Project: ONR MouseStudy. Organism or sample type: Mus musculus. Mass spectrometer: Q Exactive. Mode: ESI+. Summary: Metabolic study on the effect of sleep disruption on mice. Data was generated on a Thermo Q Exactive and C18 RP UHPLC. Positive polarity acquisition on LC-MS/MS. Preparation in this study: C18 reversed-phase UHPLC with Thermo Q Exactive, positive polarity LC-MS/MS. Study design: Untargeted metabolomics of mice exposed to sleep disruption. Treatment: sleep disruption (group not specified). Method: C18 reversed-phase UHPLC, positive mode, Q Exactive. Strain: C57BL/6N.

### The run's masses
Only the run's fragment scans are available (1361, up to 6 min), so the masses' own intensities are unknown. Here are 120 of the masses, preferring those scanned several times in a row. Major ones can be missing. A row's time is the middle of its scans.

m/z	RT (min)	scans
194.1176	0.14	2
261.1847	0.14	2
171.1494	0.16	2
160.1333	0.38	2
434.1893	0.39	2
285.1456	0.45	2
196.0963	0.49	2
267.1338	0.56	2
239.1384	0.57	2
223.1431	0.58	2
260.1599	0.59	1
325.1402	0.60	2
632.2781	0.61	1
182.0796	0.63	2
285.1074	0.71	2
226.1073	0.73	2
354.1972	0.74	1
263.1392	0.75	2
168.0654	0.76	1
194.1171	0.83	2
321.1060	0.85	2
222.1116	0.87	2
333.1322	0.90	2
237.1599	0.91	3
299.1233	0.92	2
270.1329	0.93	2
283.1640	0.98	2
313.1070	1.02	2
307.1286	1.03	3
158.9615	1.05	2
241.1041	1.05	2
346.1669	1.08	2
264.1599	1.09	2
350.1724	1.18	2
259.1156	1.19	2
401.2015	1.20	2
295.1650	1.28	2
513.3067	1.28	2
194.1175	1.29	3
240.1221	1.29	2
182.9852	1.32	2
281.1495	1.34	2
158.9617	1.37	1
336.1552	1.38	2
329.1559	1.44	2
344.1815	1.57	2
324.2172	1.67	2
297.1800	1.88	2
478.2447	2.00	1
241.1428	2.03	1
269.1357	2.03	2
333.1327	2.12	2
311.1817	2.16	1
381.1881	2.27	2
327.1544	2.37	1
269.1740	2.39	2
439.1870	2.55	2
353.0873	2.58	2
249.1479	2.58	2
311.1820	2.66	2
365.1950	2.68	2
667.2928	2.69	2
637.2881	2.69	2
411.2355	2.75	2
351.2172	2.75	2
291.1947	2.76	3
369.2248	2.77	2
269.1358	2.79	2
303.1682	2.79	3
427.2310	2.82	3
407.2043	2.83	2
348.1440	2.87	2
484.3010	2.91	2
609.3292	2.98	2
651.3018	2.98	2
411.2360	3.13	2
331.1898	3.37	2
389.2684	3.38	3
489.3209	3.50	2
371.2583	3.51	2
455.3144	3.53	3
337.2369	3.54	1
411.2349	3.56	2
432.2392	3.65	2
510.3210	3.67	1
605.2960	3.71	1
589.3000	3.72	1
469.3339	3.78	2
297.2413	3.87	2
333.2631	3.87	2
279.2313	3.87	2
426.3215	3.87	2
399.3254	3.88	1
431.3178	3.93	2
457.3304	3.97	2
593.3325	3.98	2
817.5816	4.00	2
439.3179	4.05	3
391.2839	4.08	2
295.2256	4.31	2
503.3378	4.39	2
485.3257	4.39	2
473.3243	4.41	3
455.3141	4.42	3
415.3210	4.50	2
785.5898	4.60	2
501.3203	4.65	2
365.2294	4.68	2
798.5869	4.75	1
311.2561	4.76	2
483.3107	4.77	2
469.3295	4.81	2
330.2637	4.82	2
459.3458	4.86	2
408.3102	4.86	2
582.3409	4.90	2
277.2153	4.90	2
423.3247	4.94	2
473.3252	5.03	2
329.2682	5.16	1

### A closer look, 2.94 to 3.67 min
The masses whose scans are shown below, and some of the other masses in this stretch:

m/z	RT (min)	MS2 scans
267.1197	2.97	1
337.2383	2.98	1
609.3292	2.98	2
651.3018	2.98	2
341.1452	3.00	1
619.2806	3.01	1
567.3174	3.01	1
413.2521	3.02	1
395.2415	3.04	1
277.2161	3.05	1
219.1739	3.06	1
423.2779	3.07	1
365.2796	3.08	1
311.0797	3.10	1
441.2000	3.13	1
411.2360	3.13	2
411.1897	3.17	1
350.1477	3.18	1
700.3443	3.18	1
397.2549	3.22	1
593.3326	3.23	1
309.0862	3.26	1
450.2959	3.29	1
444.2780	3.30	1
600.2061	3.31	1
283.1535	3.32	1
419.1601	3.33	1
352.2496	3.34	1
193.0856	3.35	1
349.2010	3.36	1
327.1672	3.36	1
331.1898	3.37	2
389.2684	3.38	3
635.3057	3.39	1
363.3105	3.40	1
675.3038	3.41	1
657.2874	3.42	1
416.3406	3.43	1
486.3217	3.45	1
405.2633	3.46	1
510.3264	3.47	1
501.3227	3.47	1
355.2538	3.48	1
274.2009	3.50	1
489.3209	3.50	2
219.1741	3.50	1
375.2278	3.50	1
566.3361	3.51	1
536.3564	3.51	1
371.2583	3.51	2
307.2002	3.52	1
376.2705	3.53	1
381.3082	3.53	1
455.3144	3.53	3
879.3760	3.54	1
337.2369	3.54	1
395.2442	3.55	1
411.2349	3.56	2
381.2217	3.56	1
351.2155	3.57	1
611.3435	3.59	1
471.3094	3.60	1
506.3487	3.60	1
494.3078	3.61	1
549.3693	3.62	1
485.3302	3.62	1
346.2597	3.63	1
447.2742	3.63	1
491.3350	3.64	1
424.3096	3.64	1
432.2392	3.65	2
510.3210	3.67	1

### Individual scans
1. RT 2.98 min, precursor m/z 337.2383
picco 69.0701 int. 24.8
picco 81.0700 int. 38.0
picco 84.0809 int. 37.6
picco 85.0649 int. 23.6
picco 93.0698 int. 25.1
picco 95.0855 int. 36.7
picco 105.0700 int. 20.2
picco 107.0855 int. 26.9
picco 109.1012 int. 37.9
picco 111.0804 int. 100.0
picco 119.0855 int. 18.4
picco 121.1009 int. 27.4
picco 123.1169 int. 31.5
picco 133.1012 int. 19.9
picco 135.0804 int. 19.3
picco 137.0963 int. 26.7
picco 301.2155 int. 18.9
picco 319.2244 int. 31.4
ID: Fragments with one fitting formula: 123.1169 C9H15+, 119.0855 C9H11+, 109.1012 C8H13+, 107.0855 C8H11+, 105.0700 C8H9+, 95.0855 C7H11+, 93.0698 C7H9+, 84.0809 C5H10N+, 81.0700 C6H9+, 69.0701 C5H9+.

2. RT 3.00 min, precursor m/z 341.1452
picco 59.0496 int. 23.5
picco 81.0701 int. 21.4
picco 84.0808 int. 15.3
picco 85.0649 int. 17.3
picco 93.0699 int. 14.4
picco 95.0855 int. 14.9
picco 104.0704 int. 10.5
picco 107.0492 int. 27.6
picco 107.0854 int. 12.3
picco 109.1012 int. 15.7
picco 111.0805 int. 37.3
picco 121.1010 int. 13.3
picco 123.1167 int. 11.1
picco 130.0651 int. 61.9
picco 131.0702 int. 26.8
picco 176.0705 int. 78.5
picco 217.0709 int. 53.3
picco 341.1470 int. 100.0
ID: Fragments with one fitting formula: 130.0651 C9H8N+, 123.1167 C9H15+, 109.1012 C8H13+, 107.0854 C8H11+, 104.0704 C4H10NO2+, 95.0855 C7H11+, 93.0699 C7H9+, 84.0808 C5H10N+, 81.0701 C6H9+, 59.0496 C3H7O+.

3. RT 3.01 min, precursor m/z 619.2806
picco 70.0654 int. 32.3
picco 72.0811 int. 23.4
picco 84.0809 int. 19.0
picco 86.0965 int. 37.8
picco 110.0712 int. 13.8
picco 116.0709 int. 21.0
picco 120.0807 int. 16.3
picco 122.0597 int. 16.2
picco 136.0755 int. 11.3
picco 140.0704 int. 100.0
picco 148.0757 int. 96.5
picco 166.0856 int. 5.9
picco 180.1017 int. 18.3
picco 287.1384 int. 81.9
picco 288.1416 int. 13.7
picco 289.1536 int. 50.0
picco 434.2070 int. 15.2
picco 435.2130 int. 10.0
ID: Fragments with one fitting formula: 120.0807 C8H10N+, 116.0709 C5H10NO2+, 86.0965 C5H12N+, 84.0809 C5H10N+, 72.0811 C4H10N+, 70.0654 C4H8N+.

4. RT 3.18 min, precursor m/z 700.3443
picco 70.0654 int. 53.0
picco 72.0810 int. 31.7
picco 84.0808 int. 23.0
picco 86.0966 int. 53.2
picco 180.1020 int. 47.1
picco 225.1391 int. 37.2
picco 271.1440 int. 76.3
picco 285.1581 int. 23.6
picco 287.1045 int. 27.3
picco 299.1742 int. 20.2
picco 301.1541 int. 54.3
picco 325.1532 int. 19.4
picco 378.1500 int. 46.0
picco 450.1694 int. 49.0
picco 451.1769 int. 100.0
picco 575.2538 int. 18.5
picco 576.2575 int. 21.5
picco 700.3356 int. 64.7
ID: Fragments with one fitting formula: 86.0966 C5H12N+, 84.0808 C5H10N+, 72.0810 C4H10N+, 70.0654 C4H8N+.

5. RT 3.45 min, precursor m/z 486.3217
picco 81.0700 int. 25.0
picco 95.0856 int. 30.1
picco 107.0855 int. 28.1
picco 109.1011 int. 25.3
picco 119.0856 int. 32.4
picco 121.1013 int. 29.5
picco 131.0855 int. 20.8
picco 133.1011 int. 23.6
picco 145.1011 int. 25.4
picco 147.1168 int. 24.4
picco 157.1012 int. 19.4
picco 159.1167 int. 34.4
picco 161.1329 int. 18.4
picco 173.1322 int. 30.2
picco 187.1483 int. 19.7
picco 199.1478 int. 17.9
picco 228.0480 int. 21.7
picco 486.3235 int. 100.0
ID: Ion formula probably C29H44NO5+. A better scan would help confirm this.
Annotated peaks:
- 486.3235 C29H44NO5+ precursor
- 199.1478 C15H19+
- 187.1483 C14H19+
- 173.1322 C13H17+
- 161.1329 C12H17+
- 159.1167 C12H15+
- 157.1012 C12H13+
- 147.1168 C11H15+
- 145.1011 C11H13+
- 131.0855 C10H11+
- 119.0856 C9H11+
- 109.1011 C8H13+
- 107.0855 C8H11+
- 95.0856 C7H11+
- 81.0700 C6H9+

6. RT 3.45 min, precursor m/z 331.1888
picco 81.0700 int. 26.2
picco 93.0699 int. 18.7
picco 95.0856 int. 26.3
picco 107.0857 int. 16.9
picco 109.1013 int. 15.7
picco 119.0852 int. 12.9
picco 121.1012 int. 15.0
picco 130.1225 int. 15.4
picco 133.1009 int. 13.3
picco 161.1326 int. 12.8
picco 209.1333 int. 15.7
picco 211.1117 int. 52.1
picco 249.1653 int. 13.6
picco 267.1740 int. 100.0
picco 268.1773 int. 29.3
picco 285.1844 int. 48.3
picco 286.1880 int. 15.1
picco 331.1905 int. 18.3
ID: Precursor loses CH2O2 to 285.1844, CH2O2 + H2O to 267.1740. Fragments with one fitting formula: 161.1326 C12H17+, 119.0852 C9H11+, 109.1013 C8H13+, 107.0857 C8H11+, 95.0856 C7H11+, 93.0699 C7H9+, 81.0700 C6H9+.

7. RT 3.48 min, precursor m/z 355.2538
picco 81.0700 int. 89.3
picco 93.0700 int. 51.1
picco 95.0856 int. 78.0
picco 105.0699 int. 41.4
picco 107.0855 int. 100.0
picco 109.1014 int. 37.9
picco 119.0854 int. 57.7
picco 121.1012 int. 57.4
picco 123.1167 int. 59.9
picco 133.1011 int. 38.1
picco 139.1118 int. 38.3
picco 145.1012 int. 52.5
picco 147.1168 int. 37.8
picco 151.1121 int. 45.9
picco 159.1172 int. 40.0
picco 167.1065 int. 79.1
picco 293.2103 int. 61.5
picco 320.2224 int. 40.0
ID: Fragments with one fitting formula: 151.1121 C10H15O+, 147.1168 C11H15+, 145.1012 C11H13+, 123.1167 C9H15+, 119.0854 C9H11+, 109.1014 C8H13+, 107.0855 C8H11+, 105.0699 C8H9+, 95.0856 C7H11+, 93.0700 C7H9+, 81.0700 C6H9+.

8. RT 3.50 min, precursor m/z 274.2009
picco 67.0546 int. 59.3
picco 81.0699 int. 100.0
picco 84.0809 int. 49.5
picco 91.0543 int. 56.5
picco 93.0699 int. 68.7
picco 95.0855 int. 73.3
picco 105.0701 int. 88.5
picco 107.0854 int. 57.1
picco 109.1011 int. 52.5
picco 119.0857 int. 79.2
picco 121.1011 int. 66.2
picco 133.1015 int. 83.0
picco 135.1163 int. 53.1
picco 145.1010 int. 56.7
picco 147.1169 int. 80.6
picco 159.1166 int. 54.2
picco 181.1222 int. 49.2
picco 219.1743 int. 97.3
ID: Ion formula probably C14H28NO4+.
Annotated peaks:
- 181.1222 C11H17O2+
- 159.1166 C12H15+
- 147.1169 C11H15+
- 145.1010 C11H13+
- 135.1163 C10H15+
- 119.0857 C9H11+
- 109.1011 C8H13+ (loss of C6H15NO4)
- 107.0854 C8H11+
- 105.0701 C8H9+
- 95.0855 C7H11+ (loss of C7H17NO4)
- 93.0699 C7H9+
- 91.0543 C7H7+
- 81.0699 C6H9+ (loss of C8H19NO4)
- 67.0546 C5H7+

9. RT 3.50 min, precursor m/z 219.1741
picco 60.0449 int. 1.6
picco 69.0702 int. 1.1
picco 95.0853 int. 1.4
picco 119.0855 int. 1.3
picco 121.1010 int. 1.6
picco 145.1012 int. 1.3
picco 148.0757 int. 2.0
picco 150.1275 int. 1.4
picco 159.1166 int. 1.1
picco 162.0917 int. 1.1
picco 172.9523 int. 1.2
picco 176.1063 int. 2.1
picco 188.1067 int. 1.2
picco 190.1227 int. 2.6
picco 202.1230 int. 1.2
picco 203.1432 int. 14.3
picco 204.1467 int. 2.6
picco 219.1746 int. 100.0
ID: Composition C15H23O+; not identified further. A better scan would help confirm this.
Annotated peaks:
- 219.1746 C15H23O+ precursor
- 203.1432 C14H19O+ (loss of CH4)
- 159.1166 C12H15+ (loss of C3H8O)
- 145.1012 C11H13+ (loss of C4H10O)
- 119.0855 C9H11+ (loss of C6H12O)
- 95.0853 C7H11+ (loss of C8H12O)
- 69.0702 C5H9+ (loss of C10H14O)

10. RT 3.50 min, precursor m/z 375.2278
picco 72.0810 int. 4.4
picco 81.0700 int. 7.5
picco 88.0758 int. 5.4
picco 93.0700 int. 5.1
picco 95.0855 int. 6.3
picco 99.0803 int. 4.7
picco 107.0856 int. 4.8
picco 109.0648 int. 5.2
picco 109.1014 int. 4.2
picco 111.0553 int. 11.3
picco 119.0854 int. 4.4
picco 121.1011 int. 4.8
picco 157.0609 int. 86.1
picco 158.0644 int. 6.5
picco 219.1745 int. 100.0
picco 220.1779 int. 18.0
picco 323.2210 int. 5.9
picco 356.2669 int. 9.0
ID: Ion formula probably C24H32NaO2+. Another ion of the same compound would help confirm this.

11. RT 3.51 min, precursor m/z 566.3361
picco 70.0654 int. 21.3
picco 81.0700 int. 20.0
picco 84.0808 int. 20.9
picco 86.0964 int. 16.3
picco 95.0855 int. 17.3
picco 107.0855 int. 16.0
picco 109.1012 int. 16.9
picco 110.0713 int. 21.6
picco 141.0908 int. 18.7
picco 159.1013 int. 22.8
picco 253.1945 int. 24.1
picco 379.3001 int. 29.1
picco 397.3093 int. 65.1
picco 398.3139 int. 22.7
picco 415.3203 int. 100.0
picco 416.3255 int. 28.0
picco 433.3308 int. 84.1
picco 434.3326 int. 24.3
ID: Ion formula probably C27H52NO9S+.

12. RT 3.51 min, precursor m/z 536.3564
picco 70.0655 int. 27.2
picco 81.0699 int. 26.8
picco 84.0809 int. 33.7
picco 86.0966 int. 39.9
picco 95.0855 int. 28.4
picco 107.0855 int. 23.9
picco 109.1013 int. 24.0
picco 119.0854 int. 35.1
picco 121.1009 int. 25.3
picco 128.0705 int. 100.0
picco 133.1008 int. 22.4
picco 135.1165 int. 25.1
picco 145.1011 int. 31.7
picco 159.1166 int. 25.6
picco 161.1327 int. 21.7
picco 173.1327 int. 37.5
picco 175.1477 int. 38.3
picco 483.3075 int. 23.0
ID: Composition C30H50NO7+; not identified further. A better scan would help confirm this.
Annotated peaks:
- 483.3075 C30H43O5+ (loss of 2 H2O + NH3)
- 175.1477 C13H19+
- 173.1327 C13H17+
- 161.1327 C12H17+
- 159.1166 C12H15+
- 145.1011 C11H13+
- 135.1165 C10H15+
- 119.0854 C9H11+
- 109.1013 C8H13+
- 107.0855 C8H11+
- 95.0855 C7H11+
- 81.0699 C6H9+

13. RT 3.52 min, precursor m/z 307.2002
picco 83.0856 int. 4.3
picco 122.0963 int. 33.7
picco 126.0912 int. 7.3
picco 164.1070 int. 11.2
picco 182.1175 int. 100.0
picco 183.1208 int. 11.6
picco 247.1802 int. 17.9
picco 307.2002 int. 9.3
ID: Ion formula probably C17H27N2O3+.
Annotated peaks:
- 307.2002 C17H27N2O3+ precursor
- 247.1802 C15H23N2O+ (loss of C2H4O2)
- 182.1175 C10H16NO2+ (loss of C7H11NO)
- 164.1070 C10H14NO+ (loss of C7H13NO2)
- 126.0912 C7H12NO+ (loss of C10H15NO2)
- 122.0963 C8H12N+ (loss of C9H15NO3)
- 83.0856 C6H11+

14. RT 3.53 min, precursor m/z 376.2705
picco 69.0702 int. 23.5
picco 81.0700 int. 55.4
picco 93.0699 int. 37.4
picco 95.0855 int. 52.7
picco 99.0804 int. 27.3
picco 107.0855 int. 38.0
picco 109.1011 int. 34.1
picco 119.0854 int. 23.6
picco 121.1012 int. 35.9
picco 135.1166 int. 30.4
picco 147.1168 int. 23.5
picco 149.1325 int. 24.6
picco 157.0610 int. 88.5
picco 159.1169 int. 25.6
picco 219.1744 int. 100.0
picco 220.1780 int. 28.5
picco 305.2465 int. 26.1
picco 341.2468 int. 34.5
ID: Fragments with one fitting formula: 159.1169 C12H15+, 149.1325 C11H17+, 147.1168 C11H15+, 135.1166 C10H15+, 119.0854 C9H11+, 109.1011 C8H13+, 107.0855 C8H11+, 95.0855 C7H11+, 93.0699 C7H9+, 81.0700 C6H9+, 69.0702 C5H9+.

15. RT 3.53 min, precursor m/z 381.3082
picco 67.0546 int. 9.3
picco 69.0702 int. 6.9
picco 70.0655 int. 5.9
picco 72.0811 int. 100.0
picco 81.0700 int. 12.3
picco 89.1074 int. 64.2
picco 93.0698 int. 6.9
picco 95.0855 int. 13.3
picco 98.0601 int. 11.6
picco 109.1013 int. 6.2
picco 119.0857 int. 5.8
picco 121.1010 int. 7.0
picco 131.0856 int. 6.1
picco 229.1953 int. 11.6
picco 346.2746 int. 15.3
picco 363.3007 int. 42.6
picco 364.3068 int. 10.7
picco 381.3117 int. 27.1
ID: Likely formula C22H40N2O3 ([M+H]+, ion C22H41N2O3+).
Annotated peaks:
- 381.3117 C22H41N2O3+ precursor
- 363.3007 C22H39N2O2+ (loss of H2O)
- 346.2746 C22H36NO2+ (loss of H2O + NH3)
- 131.0856 C10H11+
- 119.0857 C9H11+
- 109.1013 C8H13+
- 98.0601 C5H8NO+
- 95.0855 C7H11+
- 93.0698 C7H9+
- 89.1074 C4H13N2+
- 81.0700 C6H9+
- 72.0811 C4H10N+
- 70.0655 C4H8N+
- 69.0702 C5H9+
- 67.0546 C5H7+
Structure candidates for C22H40N2O3 [M+H]+, most likely first:
- CCCCCC(O)C=CC1CCC(=O)C1CCCCC(=O)NCCCCN (in silico), p=11%
- something else, p=89%

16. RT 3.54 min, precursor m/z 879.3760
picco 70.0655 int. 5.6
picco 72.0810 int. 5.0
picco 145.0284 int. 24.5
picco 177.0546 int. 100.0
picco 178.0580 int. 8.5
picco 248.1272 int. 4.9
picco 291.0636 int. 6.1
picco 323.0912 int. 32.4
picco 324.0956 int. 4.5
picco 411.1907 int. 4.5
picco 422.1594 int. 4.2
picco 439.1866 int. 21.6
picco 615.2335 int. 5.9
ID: Fragments with one fitting formula: 72.0810 C4H10N+, 70.0655 C4H8N+.

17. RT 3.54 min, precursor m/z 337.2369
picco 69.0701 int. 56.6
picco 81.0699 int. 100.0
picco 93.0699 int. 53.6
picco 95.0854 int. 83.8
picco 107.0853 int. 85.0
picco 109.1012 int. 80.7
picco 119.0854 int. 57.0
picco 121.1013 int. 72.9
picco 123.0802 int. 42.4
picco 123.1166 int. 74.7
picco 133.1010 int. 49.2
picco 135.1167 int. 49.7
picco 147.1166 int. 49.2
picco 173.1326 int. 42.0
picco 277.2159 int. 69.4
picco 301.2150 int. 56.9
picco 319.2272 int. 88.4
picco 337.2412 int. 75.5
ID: Precursor loses H2O to 319.2272, 2 H2O to 301.2150, C2H4O2 to 277.2159. Fragments with one fitting formula: 173.1326 C13H17+, 147.1166 C11H15+, 135.1167 C10H15+, 123.1166 C9H15+, 119.0854 C9H11+, 109.1012 C8H13+, 107.0853 C8H11+, 95.0854 C7H11+, 93.0699 C7H9+, 81.0699 C6H9+, 69.0701 C5H9+.

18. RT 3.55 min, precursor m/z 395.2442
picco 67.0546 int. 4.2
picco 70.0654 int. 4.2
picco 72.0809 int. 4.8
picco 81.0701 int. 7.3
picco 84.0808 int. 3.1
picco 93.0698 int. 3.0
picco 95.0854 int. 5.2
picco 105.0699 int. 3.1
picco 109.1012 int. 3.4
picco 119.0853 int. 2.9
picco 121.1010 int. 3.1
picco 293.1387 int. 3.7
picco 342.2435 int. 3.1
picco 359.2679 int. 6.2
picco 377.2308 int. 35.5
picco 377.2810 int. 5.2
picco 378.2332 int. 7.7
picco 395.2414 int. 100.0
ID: Precursor loses HCl to 359.2679. Fragments with one fitting formula: 119.0853 C9H11+, 109.1012 C8H13+, 105.0699 C8H9+, 95.0854 C7H11+, 93.0698 C7H9+, 84.0808 C5H10N+, 81.0701 C6H9+, 72.0809 C4H10N+, 70.0654 C4H8N+, 67.0546 C5H7+.

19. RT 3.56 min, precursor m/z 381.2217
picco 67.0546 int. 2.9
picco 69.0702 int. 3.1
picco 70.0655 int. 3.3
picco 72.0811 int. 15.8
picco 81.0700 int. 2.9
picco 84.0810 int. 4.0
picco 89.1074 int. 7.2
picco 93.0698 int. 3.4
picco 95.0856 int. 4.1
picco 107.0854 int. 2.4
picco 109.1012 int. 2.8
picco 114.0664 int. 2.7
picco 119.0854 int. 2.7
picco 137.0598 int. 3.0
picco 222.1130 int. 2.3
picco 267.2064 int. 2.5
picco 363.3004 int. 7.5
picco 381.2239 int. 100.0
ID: Fragments with one fitting formula: 119.0854 C9H11+, 109.1012 C8H13+, 107.0854 C8H11+, 95.0856 C7H11+, 93.0698 C7H9+, 89.1074 C4H13N2+, 84.0810 C5H10N+, 81.0700 C6H9+, 72.0811 C4H10N+, 70.0655 C4H8N+, 69.0702 C5H9+, 67.0546 C5H7+.

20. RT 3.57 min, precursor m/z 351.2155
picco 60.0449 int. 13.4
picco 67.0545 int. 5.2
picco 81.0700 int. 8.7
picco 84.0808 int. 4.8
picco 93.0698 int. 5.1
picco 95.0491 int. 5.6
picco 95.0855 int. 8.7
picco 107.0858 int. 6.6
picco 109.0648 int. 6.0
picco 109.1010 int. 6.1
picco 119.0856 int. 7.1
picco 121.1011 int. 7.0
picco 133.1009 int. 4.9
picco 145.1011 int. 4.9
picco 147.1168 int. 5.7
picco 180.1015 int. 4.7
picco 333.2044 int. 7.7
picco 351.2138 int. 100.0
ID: Precursor loses H2O to 333.2044. Fragments with one fitting formula: 147.1168 C11H15+, 145.1011 C11H13+, 119.0856 C9H11+, 109.1010 C8H13+, 107.0858 C8H11+, 95.0855 C7H11+, 93.0698 C7H9+, 84.0808 C5H10N+, 81.0700 C6H9+, 67.0545 C5H7+, 60.0449 C2H6NO+.

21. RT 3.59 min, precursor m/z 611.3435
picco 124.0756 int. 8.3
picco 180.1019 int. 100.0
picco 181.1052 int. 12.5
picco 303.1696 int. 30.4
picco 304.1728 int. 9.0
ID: Ion formula probably C33H47N4O7+.
Annotated peaks:
- 303.1696 C17H23N2O3+
- 180.1019 C10H14NO2+
- 124.0756 C7H10NO+

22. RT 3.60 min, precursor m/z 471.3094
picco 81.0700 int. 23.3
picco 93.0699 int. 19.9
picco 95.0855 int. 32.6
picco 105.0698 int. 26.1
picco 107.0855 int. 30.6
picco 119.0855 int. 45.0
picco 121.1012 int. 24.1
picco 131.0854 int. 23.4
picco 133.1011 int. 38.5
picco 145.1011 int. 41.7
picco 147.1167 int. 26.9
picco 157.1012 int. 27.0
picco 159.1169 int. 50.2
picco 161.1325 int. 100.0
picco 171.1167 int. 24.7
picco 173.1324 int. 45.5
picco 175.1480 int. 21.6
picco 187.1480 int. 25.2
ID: Likely formula C29H42O5 ([M+H]+, ion C29H43O5+).
Annotated peaks:
- 187.1480 C14H19+
- 175.1480 C13H19+
- 173.1324 C13H17+
- 171.1167 C13H15+
- 161.1325 C12H17+
- 159.1169 C12H15+
- 157.1012 C12H13+
- 147.1167 C11H15+
- 145.1011 C11H13+
- 131.0854 C10H11+
- 119.0855 C9H11+
- 107.0855 C8H11+
- 105.0698 C8H9+
- 95.0855 C7H11+
- 93.0699 C7H9+
- 81.0700 C6H9+

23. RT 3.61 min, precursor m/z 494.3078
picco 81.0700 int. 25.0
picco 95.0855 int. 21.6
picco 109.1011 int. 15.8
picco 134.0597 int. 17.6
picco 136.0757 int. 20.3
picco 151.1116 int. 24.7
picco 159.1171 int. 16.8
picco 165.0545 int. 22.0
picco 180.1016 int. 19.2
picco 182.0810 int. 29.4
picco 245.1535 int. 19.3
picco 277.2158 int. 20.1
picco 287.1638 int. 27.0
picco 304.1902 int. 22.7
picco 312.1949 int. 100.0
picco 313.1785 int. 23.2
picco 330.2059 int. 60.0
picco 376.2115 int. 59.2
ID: Likely formula C27H43NO7 ([M+H]+, ion C27H44NO7+).
Annotated peaks:
- 376.2115 C21H30NO5+ (loss of C6H14O2)
- 330.2059 C20H28NO3+ (loss of C7H16O4)
- 312.1949 C17H28O5+•
- 304.1902 C18H26NO3+ (loss of C9H18O4)
- 287.1638 C18H23O3+
- 277.2158 C18H29O2+
- 245.1535 C16H21O2+
- 182.0810 C9H12NO3+
- 180.1016 C10H14NO2+
- 165.0545 C9H9O3+
- 159.1171 C12H15+
- 151.1116 C10H15O+
- 136.0757 C8H10NO+
- 134.0597 C8H8NO+
- 109.1011 C8H13+
- 95.0855 C7H11+
- 81.0700 C6H9+

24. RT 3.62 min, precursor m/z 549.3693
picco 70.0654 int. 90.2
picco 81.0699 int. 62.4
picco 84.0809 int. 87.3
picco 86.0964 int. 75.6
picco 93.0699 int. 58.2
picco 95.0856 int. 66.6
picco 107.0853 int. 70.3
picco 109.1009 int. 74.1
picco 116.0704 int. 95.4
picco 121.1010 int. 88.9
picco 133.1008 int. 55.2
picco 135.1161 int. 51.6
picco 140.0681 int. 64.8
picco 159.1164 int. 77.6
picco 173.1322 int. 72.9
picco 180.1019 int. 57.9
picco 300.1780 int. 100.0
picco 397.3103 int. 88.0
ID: Fragments with one fitting formula: 173.1322 C13H17+, 159.1164 C12H15+, 135.1161 C10H15+, 116.0704 C5H10NO2+, 109.1009 C8H13+, 107.0853 C8H11+, 95.0856 C7H11+, 93.0699 C7H9+, 86.0964 C5H12N+, 84.0809 C5H10N+, 81.0699 C6H9+, 70.0654 C4H8N+.

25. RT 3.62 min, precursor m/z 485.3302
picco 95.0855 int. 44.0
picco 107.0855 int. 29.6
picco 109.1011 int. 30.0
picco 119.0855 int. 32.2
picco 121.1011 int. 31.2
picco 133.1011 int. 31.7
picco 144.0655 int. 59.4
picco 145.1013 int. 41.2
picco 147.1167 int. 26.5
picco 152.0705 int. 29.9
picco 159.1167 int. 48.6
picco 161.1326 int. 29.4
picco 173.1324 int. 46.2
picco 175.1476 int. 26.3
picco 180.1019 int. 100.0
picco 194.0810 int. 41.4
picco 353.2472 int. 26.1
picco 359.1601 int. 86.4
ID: Fragments with one fitting formula: 173.1324 C13H17+, 161.1326 C12H17+, 159.1167 C12H15+, 147.1167 C11H15+, 145.1013 C11H13+, 144.0655 C6H10NO3+, 119.0855 C9H11+, 109.1011 C8H13+, 107.0855 C8H11+, 95.0855 C7H11+.

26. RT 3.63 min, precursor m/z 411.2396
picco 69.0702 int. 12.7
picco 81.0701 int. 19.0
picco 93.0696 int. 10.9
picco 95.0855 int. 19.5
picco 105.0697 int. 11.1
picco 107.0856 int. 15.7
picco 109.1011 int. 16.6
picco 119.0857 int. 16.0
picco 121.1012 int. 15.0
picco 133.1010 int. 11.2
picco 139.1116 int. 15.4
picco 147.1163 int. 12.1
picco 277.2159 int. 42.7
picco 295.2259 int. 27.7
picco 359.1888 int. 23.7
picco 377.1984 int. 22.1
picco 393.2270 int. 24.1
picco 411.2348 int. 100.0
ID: Formula candidates: C23H31N4O3+ 0.42. Fragments with one fitting formula: 147.1163 C11H15+, 119.0857 C9H11+, 109.1011 C8H13+, 107.0856 C8H11+, 105.0697 C8H9+, 95.0855 C7H11+, 93.0696 C7H9+, 81.0701 C6H9+, 69.0702 C5H9+.

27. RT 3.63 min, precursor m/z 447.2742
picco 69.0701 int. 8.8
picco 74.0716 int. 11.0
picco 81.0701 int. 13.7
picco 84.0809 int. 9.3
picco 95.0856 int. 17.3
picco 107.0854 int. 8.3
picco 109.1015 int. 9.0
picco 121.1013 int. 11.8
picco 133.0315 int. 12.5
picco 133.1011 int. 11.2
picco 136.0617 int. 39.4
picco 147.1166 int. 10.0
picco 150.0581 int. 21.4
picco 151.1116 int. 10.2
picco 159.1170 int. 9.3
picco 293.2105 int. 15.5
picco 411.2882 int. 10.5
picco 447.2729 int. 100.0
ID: Fragments with one fitting formula: 159.1170 C12H15+, 147.1166 C11H15+, 109.1015 C8H13+, 107.0854 C8H11+, 95.0856 C7H11+, 84.0809 C5H10N+, 81.0701 C6H9+, 74.0716 C2H8N3+, 69.0701 C5H9+.

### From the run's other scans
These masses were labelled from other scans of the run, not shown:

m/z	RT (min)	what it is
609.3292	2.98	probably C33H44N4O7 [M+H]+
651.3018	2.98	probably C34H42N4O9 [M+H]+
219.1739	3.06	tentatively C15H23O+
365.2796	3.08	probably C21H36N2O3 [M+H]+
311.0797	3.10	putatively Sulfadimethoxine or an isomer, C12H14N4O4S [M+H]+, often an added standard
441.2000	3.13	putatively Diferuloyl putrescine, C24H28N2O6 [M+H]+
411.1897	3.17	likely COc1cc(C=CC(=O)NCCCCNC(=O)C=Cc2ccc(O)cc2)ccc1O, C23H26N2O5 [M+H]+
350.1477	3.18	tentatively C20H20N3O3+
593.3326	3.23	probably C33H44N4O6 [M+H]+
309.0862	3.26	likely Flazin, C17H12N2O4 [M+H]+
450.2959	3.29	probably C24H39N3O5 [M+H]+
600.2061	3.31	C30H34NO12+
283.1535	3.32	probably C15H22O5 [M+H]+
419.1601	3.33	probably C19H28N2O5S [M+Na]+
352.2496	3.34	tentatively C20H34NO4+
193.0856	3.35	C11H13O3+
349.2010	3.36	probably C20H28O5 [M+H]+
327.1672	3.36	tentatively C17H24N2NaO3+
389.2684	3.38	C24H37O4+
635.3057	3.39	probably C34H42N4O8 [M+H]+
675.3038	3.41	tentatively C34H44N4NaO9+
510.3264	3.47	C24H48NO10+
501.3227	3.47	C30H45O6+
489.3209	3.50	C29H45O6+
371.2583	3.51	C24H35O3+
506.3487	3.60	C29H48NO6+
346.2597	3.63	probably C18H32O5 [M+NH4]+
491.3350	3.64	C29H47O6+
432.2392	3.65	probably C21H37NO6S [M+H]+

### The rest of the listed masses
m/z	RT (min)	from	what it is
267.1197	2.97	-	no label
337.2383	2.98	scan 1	no label
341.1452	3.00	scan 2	no label
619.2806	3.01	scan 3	no label
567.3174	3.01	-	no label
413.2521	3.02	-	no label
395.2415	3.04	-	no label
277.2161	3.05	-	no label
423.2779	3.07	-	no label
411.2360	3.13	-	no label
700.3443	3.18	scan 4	no label
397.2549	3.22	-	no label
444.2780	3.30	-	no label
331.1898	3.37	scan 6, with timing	probably [M+H-H2O]+ of the molecule that gives 349.2010 (C20H28O5)
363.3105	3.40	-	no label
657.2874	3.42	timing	probably [M+Na]+ of the molecule that gives 635.3057 (C34H42N4O8)
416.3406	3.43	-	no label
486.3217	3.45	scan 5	tentatively C29H44NO5+
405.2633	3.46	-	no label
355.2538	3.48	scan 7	no label
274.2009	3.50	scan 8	tentatively C14H28NO4+
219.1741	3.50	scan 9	probably C15H23O+
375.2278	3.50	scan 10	tentatively C24H32NaO2+
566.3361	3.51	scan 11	tentatively C27H52NO9S+
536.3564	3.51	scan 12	probably C30H50NO7+
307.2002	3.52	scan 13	tentatively C17H27N2O3+
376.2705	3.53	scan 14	no label
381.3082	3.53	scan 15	probably C22H40N2O3 [M+H]+
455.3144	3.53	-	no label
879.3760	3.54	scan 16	no label
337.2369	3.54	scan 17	no label
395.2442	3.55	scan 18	no label
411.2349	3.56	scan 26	no label
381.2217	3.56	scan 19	no label
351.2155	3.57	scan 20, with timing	probably [M+Na]+ of the molecule that gives 346.2597 (C18H32O5)
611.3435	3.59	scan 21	tentatively C33H47N4O7+
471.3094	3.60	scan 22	probably C29H42O5 [M+H]+
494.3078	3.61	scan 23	probably C27H43NO7 [M+H]+
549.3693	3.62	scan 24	no label
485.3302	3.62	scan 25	no label
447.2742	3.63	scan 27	no label
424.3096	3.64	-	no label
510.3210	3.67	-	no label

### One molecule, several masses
- At 3.36 min, 2 masses probably come from one molecule, C20H28O5: 349.2010 [M+H]+ and 331.1898 [M+H-H2O]+.
- At 3.39 min, 2 masses probably come from one molecule, C34H42N4O8: 635.3057 [M+H]+ and 657.2874 [M+Na]+.
- At 3.63 min, 2 masses probably come from one molecule, C18H32O5: 346.2597 [M+NH4]+ and 351.2155 [M+Na]+.